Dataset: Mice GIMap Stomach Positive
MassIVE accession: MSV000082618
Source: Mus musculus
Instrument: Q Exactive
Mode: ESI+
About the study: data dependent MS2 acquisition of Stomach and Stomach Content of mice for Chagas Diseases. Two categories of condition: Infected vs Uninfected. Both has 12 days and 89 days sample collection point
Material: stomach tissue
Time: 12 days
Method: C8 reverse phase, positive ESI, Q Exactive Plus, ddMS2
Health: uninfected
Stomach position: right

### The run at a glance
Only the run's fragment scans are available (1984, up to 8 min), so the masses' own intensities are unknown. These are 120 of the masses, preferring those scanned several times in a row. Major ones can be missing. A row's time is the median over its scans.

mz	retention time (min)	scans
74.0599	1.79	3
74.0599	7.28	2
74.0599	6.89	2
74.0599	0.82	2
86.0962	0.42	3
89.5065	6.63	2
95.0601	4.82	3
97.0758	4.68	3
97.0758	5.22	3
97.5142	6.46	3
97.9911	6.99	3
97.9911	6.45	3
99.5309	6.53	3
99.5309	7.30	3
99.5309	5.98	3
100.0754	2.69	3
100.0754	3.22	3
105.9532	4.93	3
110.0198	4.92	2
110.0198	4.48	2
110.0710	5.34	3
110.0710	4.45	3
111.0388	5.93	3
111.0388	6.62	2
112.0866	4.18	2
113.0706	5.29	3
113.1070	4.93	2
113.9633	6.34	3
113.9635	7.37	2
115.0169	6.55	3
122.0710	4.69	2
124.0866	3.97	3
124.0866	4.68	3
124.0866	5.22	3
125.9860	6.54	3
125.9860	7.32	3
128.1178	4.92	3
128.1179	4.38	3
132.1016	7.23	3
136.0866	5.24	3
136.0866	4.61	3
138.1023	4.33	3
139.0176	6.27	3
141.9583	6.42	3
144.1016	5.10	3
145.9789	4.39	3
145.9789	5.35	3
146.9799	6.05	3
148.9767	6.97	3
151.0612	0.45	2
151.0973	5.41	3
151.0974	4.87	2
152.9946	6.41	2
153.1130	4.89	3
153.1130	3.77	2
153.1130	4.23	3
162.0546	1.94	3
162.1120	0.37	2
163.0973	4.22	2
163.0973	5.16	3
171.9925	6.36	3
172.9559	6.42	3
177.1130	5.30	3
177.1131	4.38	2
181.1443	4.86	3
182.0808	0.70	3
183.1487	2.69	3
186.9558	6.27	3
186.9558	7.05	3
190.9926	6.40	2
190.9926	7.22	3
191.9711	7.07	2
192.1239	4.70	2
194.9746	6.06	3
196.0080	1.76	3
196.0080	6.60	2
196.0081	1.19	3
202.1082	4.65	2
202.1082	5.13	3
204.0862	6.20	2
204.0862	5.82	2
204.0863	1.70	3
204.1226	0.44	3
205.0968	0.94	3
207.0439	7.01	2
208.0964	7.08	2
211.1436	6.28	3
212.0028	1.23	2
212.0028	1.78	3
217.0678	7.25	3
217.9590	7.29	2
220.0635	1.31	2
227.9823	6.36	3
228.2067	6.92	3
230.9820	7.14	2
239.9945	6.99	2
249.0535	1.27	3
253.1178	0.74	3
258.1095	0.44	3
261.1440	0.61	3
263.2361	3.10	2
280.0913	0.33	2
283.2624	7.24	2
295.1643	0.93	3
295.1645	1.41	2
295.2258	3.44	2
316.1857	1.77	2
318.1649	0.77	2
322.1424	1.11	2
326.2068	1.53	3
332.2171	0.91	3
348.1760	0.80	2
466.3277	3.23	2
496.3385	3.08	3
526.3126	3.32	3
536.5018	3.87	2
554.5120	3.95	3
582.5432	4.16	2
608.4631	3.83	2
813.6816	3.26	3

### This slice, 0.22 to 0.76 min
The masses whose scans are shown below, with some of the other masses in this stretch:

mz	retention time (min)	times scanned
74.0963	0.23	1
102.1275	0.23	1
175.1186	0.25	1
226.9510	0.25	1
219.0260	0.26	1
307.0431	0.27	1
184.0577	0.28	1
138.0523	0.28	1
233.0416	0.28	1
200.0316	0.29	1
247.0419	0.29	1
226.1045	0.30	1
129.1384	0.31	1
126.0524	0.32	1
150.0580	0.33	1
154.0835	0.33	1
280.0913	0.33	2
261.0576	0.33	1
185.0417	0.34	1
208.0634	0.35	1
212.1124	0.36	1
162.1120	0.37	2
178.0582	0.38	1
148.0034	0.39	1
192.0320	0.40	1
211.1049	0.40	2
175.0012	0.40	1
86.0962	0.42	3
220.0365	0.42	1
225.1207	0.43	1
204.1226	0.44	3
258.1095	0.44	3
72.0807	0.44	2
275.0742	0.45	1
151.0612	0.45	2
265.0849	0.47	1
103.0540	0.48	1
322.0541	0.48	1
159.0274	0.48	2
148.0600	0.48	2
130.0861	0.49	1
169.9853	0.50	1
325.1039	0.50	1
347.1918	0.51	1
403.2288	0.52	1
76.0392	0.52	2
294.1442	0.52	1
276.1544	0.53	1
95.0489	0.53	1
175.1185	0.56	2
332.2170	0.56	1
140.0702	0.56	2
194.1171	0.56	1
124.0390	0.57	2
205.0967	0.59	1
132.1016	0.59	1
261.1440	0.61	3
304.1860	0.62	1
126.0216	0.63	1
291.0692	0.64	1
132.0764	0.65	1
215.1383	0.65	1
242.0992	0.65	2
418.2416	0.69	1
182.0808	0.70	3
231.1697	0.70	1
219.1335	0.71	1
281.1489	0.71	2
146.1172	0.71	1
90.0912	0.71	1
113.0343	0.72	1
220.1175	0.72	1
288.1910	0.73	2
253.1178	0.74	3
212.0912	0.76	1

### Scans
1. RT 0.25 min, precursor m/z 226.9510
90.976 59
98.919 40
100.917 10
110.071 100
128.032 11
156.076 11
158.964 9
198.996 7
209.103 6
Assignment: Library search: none. No formula scored well.

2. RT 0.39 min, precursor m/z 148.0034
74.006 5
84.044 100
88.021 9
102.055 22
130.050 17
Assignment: Ion formula C2H7NNaO3S+; adduct and structure open. This ion alone may not settle the call. Some main peaks are unassigned, so the spectrum may be mixed.

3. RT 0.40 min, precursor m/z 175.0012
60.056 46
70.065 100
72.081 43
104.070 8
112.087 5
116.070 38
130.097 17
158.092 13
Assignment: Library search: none. No formula scored well.

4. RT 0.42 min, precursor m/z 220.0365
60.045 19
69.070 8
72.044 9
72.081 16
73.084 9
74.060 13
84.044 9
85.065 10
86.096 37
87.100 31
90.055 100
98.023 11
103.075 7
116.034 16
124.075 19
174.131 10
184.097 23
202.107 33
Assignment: C9H11KNO3+; most likely C9H11NO3 as [M+K]+. No structure assigned.
Peak assignments: 124.075: C7H10NO+ | 116.034: C4H6NO3+ | 98.023: C4H4NO2+ | 90.055: C3H8NO2+ | 85.065: C5H9O+ | 84.044: C4H6NO+ | 74.060: C3H8NO+ | 72.044: C3H6NO+ | 69.070: C5H9+ | 60.045: C2H6NO+

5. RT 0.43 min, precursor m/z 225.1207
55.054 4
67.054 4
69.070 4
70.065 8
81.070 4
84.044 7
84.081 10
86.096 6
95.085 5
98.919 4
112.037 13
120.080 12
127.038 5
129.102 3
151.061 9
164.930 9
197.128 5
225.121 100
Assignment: C9H18N2NaO3+; most likely C9H18N2O3 as [M+Na]+. No structure assigned.
Peak assignments: 225.121: C9H18N2NaO3+ precursor | 129.102: C6H13N2O+ | 127.038: C6H7O3+ | 120.080: C8H10N+ | 112.037: C3H7NNaO2+ | 95.085: C7H11+ | 86.096: C5H12N+ | 84.081: C5H10N+ | 84.044: C4H6NO+ | 81.070: C6H9+ | 70.065: C4H8N+ | 69.070: C5H9+ | 67.054: C5H7+ | 55.054: C4H7+

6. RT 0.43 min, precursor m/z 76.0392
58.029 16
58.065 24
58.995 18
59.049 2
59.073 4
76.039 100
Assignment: Ion formula C2H6NO2+; adduct and structure open.

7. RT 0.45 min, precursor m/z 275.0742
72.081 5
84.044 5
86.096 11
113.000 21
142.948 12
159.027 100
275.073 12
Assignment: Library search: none. No formula scored well. Fragments with one fitting formula: 72.081 C4H10N+.

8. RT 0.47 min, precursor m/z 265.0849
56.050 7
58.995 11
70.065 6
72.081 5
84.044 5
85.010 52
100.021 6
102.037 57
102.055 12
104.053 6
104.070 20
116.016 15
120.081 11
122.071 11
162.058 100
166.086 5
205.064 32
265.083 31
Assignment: Ion formula probably C9H17N2O5S+. Class: Carboxylic acids and derivatives.
Peak assignments: 265.083: C9H17N2O5S+ precursor | 205.064: C7H13N2O3S+ | 166.086: C9H12NO2+ | 162.058: C6H12NO2S+ | 120.081: C8H10N+ | 116.016: C4H6NOS+ | 104.070: C4H10NO2+ | 104.053: C4H10NS+ | 102.055: C4H8NO2+ | 102.037: C4H8NS+ | 100.021: C4H6NS+ | 85.010: C4H5S+ | 84.044: C4H6NO+ | 72.081: C4H10N+ | 70.065: C4H8N+ | 58.995: C2H3S+ | 56.050: C3H6N+

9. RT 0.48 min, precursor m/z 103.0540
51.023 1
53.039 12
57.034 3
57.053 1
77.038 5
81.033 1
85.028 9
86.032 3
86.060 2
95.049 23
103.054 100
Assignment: Ion formula C8H7+; adduct and structure open.

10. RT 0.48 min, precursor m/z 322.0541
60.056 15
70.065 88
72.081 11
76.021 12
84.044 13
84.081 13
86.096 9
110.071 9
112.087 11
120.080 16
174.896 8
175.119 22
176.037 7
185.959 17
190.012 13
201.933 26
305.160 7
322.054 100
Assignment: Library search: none. No formula scored well. Neutral losses: C5H8O4 to 190.012. Fragments with one fitting formula: 120.080 C8H10N+, 112.087 C5H10N3+, 110.071 C5H8N3+, 86.096 C5H12N+, 84.081 C5H10N+, 84.044 C4H6NO+, 72.081 C4H10N+, 70.065 C4H8N+.

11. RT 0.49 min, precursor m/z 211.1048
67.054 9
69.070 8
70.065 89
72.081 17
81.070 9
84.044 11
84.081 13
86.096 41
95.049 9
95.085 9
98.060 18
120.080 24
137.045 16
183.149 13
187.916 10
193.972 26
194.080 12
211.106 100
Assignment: Ion formula probably C8H16N2NaO3+.
Peak assignments: 211.106: C8H16N2NaO3+ precursor | 120.080: C8H10N+ | 98.060: C5H8NO+ | 95.085: C7H11+ | 95.049: C6H7O+ | 86.096: C5H12N+ | 84.081: C5H10N+ | 84.044: C4H6NO+ | 81.070: C6H9+ | 72.081: C4H10N+ | 70.065: C4H8N+ | 69.070: C5H9+ | 67.054: C5H7+

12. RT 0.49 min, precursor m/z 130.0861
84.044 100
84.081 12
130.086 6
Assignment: [M+H]+ of C6H11NO2; best candidate, uncertain: Pipecolic acid, O=C(O)C1CCCCN1. Class: Carboxylic acids and derivatives.
Candidates for C6H11NO2 [M+H]+, with the chance of each: Pipecolic acid, O=C(O)C1CCCCN1: 65% | something else: 35%
Peak assignments: 130.086: C6H12NO2+ precursor | 84.081: C5H10N+ | 84.044: C4H6NO+

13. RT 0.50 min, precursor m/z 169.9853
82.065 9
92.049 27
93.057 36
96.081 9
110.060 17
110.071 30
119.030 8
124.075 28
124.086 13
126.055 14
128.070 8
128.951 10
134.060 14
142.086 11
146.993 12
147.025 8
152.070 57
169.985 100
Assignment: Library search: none. No formula scored well.

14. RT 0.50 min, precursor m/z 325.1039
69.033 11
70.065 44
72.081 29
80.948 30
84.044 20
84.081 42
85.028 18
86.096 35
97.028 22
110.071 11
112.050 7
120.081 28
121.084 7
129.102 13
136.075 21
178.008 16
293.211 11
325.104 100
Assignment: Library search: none. No formula scored well. Fragments with one fitting formula: 136.075 C8H10NO+, 129.102 C6H13N2O+, 120.081 C8H10N+, 112.050 C4H6N3O+, 110.071 C5H8N3+, 97.028 C5H5O2+, 86.096 C5H12N+, 85.028 C4H5O2+, 84.081 C5H10N+, 84.044 C4H6NO+, 72.081 C4H10N+, 70.065 C4H8N+, 69.033 C4H5O+.

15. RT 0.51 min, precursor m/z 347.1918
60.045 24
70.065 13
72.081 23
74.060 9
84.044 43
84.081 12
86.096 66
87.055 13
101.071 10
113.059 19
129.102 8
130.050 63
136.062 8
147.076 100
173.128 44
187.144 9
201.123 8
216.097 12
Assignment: C14H27N4O6+; most likely C14H26N4O6 as [M+H]+. No structure assigned. Class: Polypeptides.
Candidates for C14H26N4O6 [M+H]+, with the chance of each: Leu-Ser-Gln, CC(C)CC(N)C(=O)NC(CO)C(=O)NC(CCC(N)=O)C(=O)O: 8% | Ser-Leu-Gln, CC(C)CC(NC(=O)C(N)CO)C(=O)NC(CCC(N)=O)C(=O)O: 6% | something else: 86%
Peak assignments: 216.097: C8H14N3O4+ | 201.123: C9H17N2O3+ | 187.144: C9H19N2O2+ | 173.128: C8H17N2O2+ | 147.076: C5H11N2O3+ | 130.050: C5H8NO3+ | 129.102: C6H13N2O+ | 113.059: C6H9O2+ | 101.071: C4H9N2O+ | 87.055: C3H7N2O+ | 86.096: C5H12N+ | 84.081: C5H10N+ | 84.044: C4H6NO+ | 74.060: C3H8NO+ | 72.081: C4H10N+ | 70.065: C4H8N+ | 60.045: C2H6NO+

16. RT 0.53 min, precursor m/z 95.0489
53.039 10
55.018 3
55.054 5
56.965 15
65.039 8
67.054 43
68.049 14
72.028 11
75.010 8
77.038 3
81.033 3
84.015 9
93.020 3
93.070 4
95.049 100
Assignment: [M+H]+ of C6H6O, probably Phenol, Oc1ccccc1. Class: Phenols.
Candidates for C6H6O [M+H]+, with the chance of each: Phenol, Oc1ccccc1: 73% | bicyclo[2.2.0]hex-5-en-2-one, O=C1CC2C=CC12: 3% | something else: 24%
Peak assignments: 95.049: C6H7O+ precursor | 81.033: C5H5O+ | 77.038: C6H5+ phenyl | 67.054: C5H7+ | 65.039: C5H5+ | 55.018: C3H3O+ | 53.039: C4H5+

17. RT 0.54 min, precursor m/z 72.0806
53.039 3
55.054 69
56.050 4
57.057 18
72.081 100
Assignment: Ion formula C4H10N+; adduct and structure open.
Peak assignments: 72.081: C4H10N+ precursor | 56.050: C3H6N+ | 55.054: C4H7+

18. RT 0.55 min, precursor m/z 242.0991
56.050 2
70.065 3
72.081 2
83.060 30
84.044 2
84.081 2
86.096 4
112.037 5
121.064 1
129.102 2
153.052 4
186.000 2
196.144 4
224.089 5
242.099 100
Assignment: [M+Na]+ of C9H17NO5, probably pantothenic acid, CC(C)(CO)C(O)C(=O)NCCC(=O)O.

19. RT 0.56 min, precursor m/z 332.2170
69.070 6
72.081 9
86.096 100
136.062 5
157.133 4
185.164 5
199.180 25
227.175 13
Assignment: C15H30N3O5+; most likely C15H29N3O5 as [M+H]+. No structure assigned. Class: Polypeptides.
Candidates for C15H29N3O5 [M+H]+, with the chance of each: Ile-Ile-Ser, CCC(C)C(N)C(=O)NC(C(=O)NC(CO)C(=O)O)C(C)CC: 9% | Ile-Leu-Ser, CCC(C)C(N)C(=O)NC(CC(C)C)C(=O)NC(CO)C(=O)O: 8% | Leu-Ile-Ser, CCC(C)C(NC(=O)C(N)CC(C)C)C(=O)NC(CO)C(=O)O: 7% | Leu-Leu-Ser, CC(C)CC(N)C(=O)NC(CC(C)C)C(=O)NC(CO)C(=O)O: 5% | something else: 71%
Peak assignments: 227.175: C12H23N2O2+ | 199.180: C11H23N2O+ | 185.164: C10H21N2O+ | 157.133: C8H17N2O+ | 86.096: C5H12N+ | 72.081: C4H10N+ | 69.070: C5H9+

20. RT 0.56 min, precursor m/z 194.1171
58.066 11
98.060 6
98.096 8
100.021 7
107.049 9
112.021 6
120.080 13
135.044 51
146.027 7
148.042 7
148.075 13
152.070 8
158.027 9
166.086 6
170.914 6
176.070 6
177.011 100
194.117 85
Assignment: C11H16NO2+; most likely C11H15NO2 as [M+H]+. No structure assigned.

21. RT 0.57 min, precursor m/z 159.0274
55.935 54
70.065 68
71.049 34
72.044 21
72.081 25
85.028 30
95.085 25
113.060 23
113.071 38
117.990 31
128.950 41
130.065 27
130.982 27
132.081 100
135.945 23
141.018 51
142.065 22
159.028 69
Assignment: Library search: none. No formula scored well. Neutral losses: H2O to 141.018, C2H2O3 to 85.028. Fragments with one fitting formula: 141.018 C6H5O4+, 85.028 C4H5O2+, 71.049 C4H7O+.

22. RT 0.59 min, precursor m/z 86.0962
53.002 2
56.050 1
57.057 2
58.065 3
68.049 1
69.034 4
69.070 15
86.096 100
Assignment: C5H12N+; most likely C5H11N as [M+H]+. No structure assigned.
Candidates for C5H11N [M+H]+, with the chance of each: pentan-2-imine, CCCC(C)=N: 7% | Piperidine, C1CCNCC1: 7% | something else: 86%
Peak assignments: 86.096: C5H12N+ precursor | 69.070: C5H9+ | 58.065: C3H8N+ | 56.050: C3H6N+

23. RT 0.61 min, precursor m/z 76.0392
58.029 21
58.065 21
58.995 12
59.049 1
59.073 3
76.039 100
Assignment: [M+H]+ of C2H5NO2; best candidate, uncertain: Glycine, NCC(=O)O.

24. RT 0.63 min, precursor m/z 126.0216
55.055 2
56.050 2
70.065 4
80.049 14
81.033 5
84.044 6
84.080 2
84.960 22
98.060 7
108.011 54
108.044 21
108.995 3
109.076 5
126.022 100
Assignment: Best structure, with high confidence: Taurine, NCCS(=O)(=O)O (C2H7NO3S, [M+H]+).

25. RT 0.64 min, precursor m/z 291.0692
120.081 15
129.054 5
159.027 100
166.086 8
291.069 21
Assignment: [M+Na]+ of C10H12N4O5, probably Inosine, O=c1nc[nH]c2c1ncn2C1OC(CO)C(O)C1O. Class: Purine nucleosides.
Candidates for C10H12N4O5 [M+Na]+, with the chance of each: Inosine, O=c1nc[nH]c2c1ncn2C1OC(CO)C(O)C1O: 83% | something else: 17%
Peak assignments: 291.069: C10H12N4NaO5+ precursor | 166.086: C9H12NO2+ | 159.027: C5H4N4NaO+ | 129.054: C6H9O3+ | 120.081: C8H10N+

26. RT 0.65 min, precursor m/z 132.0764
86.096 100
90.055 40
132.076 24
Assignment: Ion formula C4H10N3O2+; adduct and structure open. Some main peaks are unassigned, so the spectrum may be mixed.

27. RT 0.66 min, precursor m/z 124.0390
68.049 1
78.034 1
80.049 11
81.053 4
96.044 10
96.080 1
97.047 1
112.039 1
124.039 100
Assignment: [M+H]+ of C6H5NO2; probably nicotinic acid, O=C(O)c1cccnc1 or a near isomer. Class: Pyridines and derivatives.
Candidates for C6H5NO2 [M+H]+, with the chance of each: nicotinic acid, O=C(O)c1cccnc1: 37% | Isonicotinic acid, O=C(O)c1ccncc1: 7% | 1,4-dihydrofuro[3,4-b]pyrrol-6-one, O=C1OCc2cc[nH]c21: 3% | something else: 53%
Peak assignments: 124.039: C6H6NO2+ precursor | 96.044: C5H6NO+ | 80.049: C5H6N+ | 78.034: C5H4N+ | 68.049: C4H6N+

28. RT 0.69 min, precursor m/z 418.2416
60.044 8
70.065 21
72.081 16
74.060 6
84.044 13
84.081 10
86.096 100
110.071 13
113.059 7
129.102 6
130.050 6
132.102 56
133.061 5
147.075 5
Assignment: Ion formula probably C20H36NO8+.
Peak assignments: 132.102: C6H14NO2+ | 130.050: C5H8NO3+ | 113.059: C6H9O2+ | 86.096: C5H12N+ | 84.081: C5H10N+ | 84.044: C4H6NO+ | 74.060: C3H8NO+ | 72.081: C4H10N+ | 70.065: C4H8N+ | 60.044: C2H6NO+

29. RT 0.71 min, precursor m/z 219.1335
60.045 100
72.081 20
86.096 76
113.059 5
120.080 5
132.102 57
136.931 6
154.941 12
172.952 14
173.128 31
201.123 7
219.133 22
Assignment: C9H19N2O4+; most likely C9H18N2O4 as [M+H]+. No structure assigned. Class: Carboxylic acids and derivatives.
Peak assignments: 219.133: C9H19N2O4+ precursor | 201.123: C9H17N2O3+ | 173.128: C8H17N2O2+ | 132.102: C6H14NO2+ | 120.080: C8H10N+ | 113.059: C6H9O2+ | 86.096: C5H12N+ | 72.081: C4H10N+ | 60.045: C2H6NO+

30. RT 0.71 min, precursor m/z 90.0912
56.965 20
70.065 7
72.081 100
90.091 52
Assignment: Tentatively Dimethylethanolamine, CN(C)CCO or a related isomer (C4H11NO, [M+H]+). Class: Organonitrogen compounds.
Candidates for C4H11NO [M+H]+, with the chance of each: Dimethylethanolamine, CN(C)CCO: 49% | something else: 51%
Peak assignments: 90.091: C4H12NO+ precursor | 72.081: C4H10N+

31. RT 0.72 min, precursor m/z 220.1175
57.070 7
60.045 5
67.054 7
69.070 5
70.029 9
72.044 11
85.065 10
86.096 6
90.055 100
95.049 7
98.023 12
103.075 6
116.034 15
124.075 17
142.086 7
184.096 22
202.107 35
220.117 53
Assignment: Appears at about the same time as scan 18, and together they fit one molecule, C9H17NO5, as [M+Na]+ there and [M+H]+ here. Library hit: pantothenic acid; C9H17NO5; [M+H]+; CC(C)(CO)C(O)C(=O)NCCC(=O)O. Compound class: Organooxygen compounds.
Peak assignments: 220.117: C9H18NO5+ precursor | 202.107: C9H16NO4+ | 184.096: C9H14NO3+ | 142.086: C7H12NO2+ | 124.075: C7H10NO+ | 116.034: C4H6NO3+ (*C(=O)NCCC(=O)O) | 103.075: C5H11O2+ (*C(O)C(C)(C)CO) | 98.023: C4H4NO2+ | 95.049: C6H7O+ | 90.055: C3H8NO2+ | 86.096: C5H12N+ | 85.065: C5H9O+ | 72.044: C3H6NO+ | 70.029: C3H4NO+ | 69.070: C5H9+ | 67.054: C5H7+ | 57.070: C4H9+

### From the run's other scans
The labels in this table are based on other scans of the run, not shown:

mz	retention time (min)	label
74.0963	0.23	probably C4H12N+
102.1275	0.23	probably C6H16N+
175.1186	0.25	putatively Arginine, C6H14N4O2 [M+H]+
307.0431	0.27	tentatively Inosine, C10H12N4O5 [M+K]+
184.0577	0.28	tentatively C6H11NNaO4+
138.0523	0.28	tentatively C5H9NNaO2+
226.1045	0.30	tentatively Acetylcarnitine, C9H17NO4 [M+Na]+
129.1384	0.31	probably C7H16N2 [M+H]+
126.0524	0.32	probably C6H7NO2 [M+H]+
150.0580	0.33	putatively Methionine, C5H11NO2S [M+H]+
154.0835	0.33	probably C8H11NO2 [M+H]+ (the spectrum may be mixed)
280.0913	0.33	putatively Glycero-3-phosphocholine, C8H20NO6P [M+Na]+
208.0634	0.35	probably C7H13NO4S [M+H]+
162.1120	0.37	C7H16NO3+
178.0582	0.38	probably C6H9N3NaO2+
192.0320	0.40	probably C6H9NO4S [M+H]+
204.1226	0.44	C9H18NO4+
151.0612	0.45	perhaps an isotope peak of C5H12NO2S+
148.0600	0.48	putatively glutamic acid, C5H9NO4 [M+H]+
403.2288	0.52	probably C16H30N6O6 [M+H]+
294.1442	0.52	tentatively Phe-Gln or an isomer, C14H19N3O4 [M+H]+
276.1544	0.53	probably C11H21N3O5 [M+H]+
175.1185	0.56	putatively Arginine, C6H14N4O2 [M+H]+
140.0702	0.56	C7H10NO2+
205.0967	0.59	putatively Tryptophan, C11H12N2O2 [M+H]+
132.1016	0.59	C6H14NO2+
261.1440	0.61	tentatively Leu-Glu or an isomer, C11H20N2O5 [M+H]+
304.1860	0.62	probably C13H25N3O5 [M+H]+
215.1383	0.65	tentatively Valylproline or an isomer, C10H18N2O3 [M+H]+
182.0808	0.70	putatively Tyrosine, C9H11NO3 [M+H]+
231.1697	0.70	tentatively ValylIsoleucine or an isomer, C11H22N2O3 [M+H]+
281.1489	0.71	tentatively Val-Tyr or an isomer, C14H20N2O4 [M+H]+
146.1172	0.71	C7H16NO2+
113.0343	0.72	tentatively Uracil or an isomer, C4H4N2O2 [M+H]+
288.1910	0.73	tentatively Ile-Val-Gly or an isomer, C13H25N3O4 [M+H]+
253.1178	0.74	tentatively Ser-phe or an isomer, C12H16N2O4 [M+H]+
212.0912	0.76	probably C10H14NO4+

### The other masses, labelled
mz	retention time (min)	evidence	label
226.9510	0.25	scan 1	unlabelled
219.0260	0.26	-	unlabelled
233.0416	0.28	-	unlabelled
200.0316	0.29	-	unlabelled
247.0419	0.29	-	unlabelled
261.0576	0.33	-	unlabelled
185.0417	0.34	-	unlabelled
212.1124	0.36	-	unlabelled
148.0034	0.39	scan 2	probably C2H7NNaO3S+ (the spectrum may be mixed)
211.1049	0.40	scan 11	tentatively C8H16N2NaO3+
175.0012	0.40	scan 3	unlabelled
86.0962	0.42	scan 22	probably C5H11N [M+H]+
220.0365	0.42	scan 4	probably C9H11NO3 [M+K]+
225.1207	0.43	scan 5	probably C9H18N2O3 [M+Na]+
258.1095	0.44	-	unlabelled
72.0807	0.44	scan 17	C4H10N+
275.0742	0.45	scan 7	unlabelled
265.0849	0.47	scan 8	tentatively C9H17N2O5S+
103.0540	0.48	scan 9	probably C8H7+
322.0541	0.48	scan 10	unlabelled
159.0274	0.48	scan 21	unlabelled
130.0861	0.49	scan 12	tentatively Pipecolic acid, C6H11NO2 [M+H]+
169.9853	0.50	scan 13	unlabelled
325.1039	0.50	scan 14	unlabelled
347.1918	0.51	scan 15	probably C14H26N4O6 [M+H]+
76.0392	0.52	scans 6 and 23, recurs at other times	tentatively Glycine, C2H5NO2 [M+H]+ (perhaps background, or a peak's tail)
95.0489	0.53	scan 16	likely Phenol, C6H6O [M+H]+
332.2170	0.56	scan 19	probably C15H29N3O5 [M+H]+
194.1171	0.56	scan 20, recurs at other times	probably C11H15NO2 [M+H]+ (perhaps background, or a peak's tail)
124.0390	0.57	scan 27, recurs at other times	likely nicotinic acid or an isomer, C6H5NO2 [M+H]+ (perhaps background, or a peak's tail)
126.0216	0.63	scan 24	likely Taurine, C2H7NO3S [M+H]+
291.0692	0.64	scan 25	likely Inosine, C10H12N4O5 [M+Na]+
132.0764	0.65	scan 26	probably C4H10N3O2+ (the spectrum may be mixed)
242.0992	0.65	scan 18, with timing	probably [M+Na]+ of the molecule that gives 220.1175 (putatively pantothenic acid)
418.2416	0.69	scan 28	tentatively C20H36NO8+
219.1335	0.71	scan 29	probably C9H18N2O4 [M+H]+
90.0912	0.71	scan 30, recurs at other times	tentatively Dimethylethanolamine or an isomer, C4H11NO [M+H]+ (perhaps background, or a peak's tail)
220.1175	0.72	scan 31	putatively pantothenic acid, C9H17NO5 [M+H]+

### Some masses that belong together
- At 0.72 min, 2 masses probably come from one molecule, putatively pantothenic acid (C9H17NO5): 220.1175 [M+H]+ and 242.0992 [M+Na]+.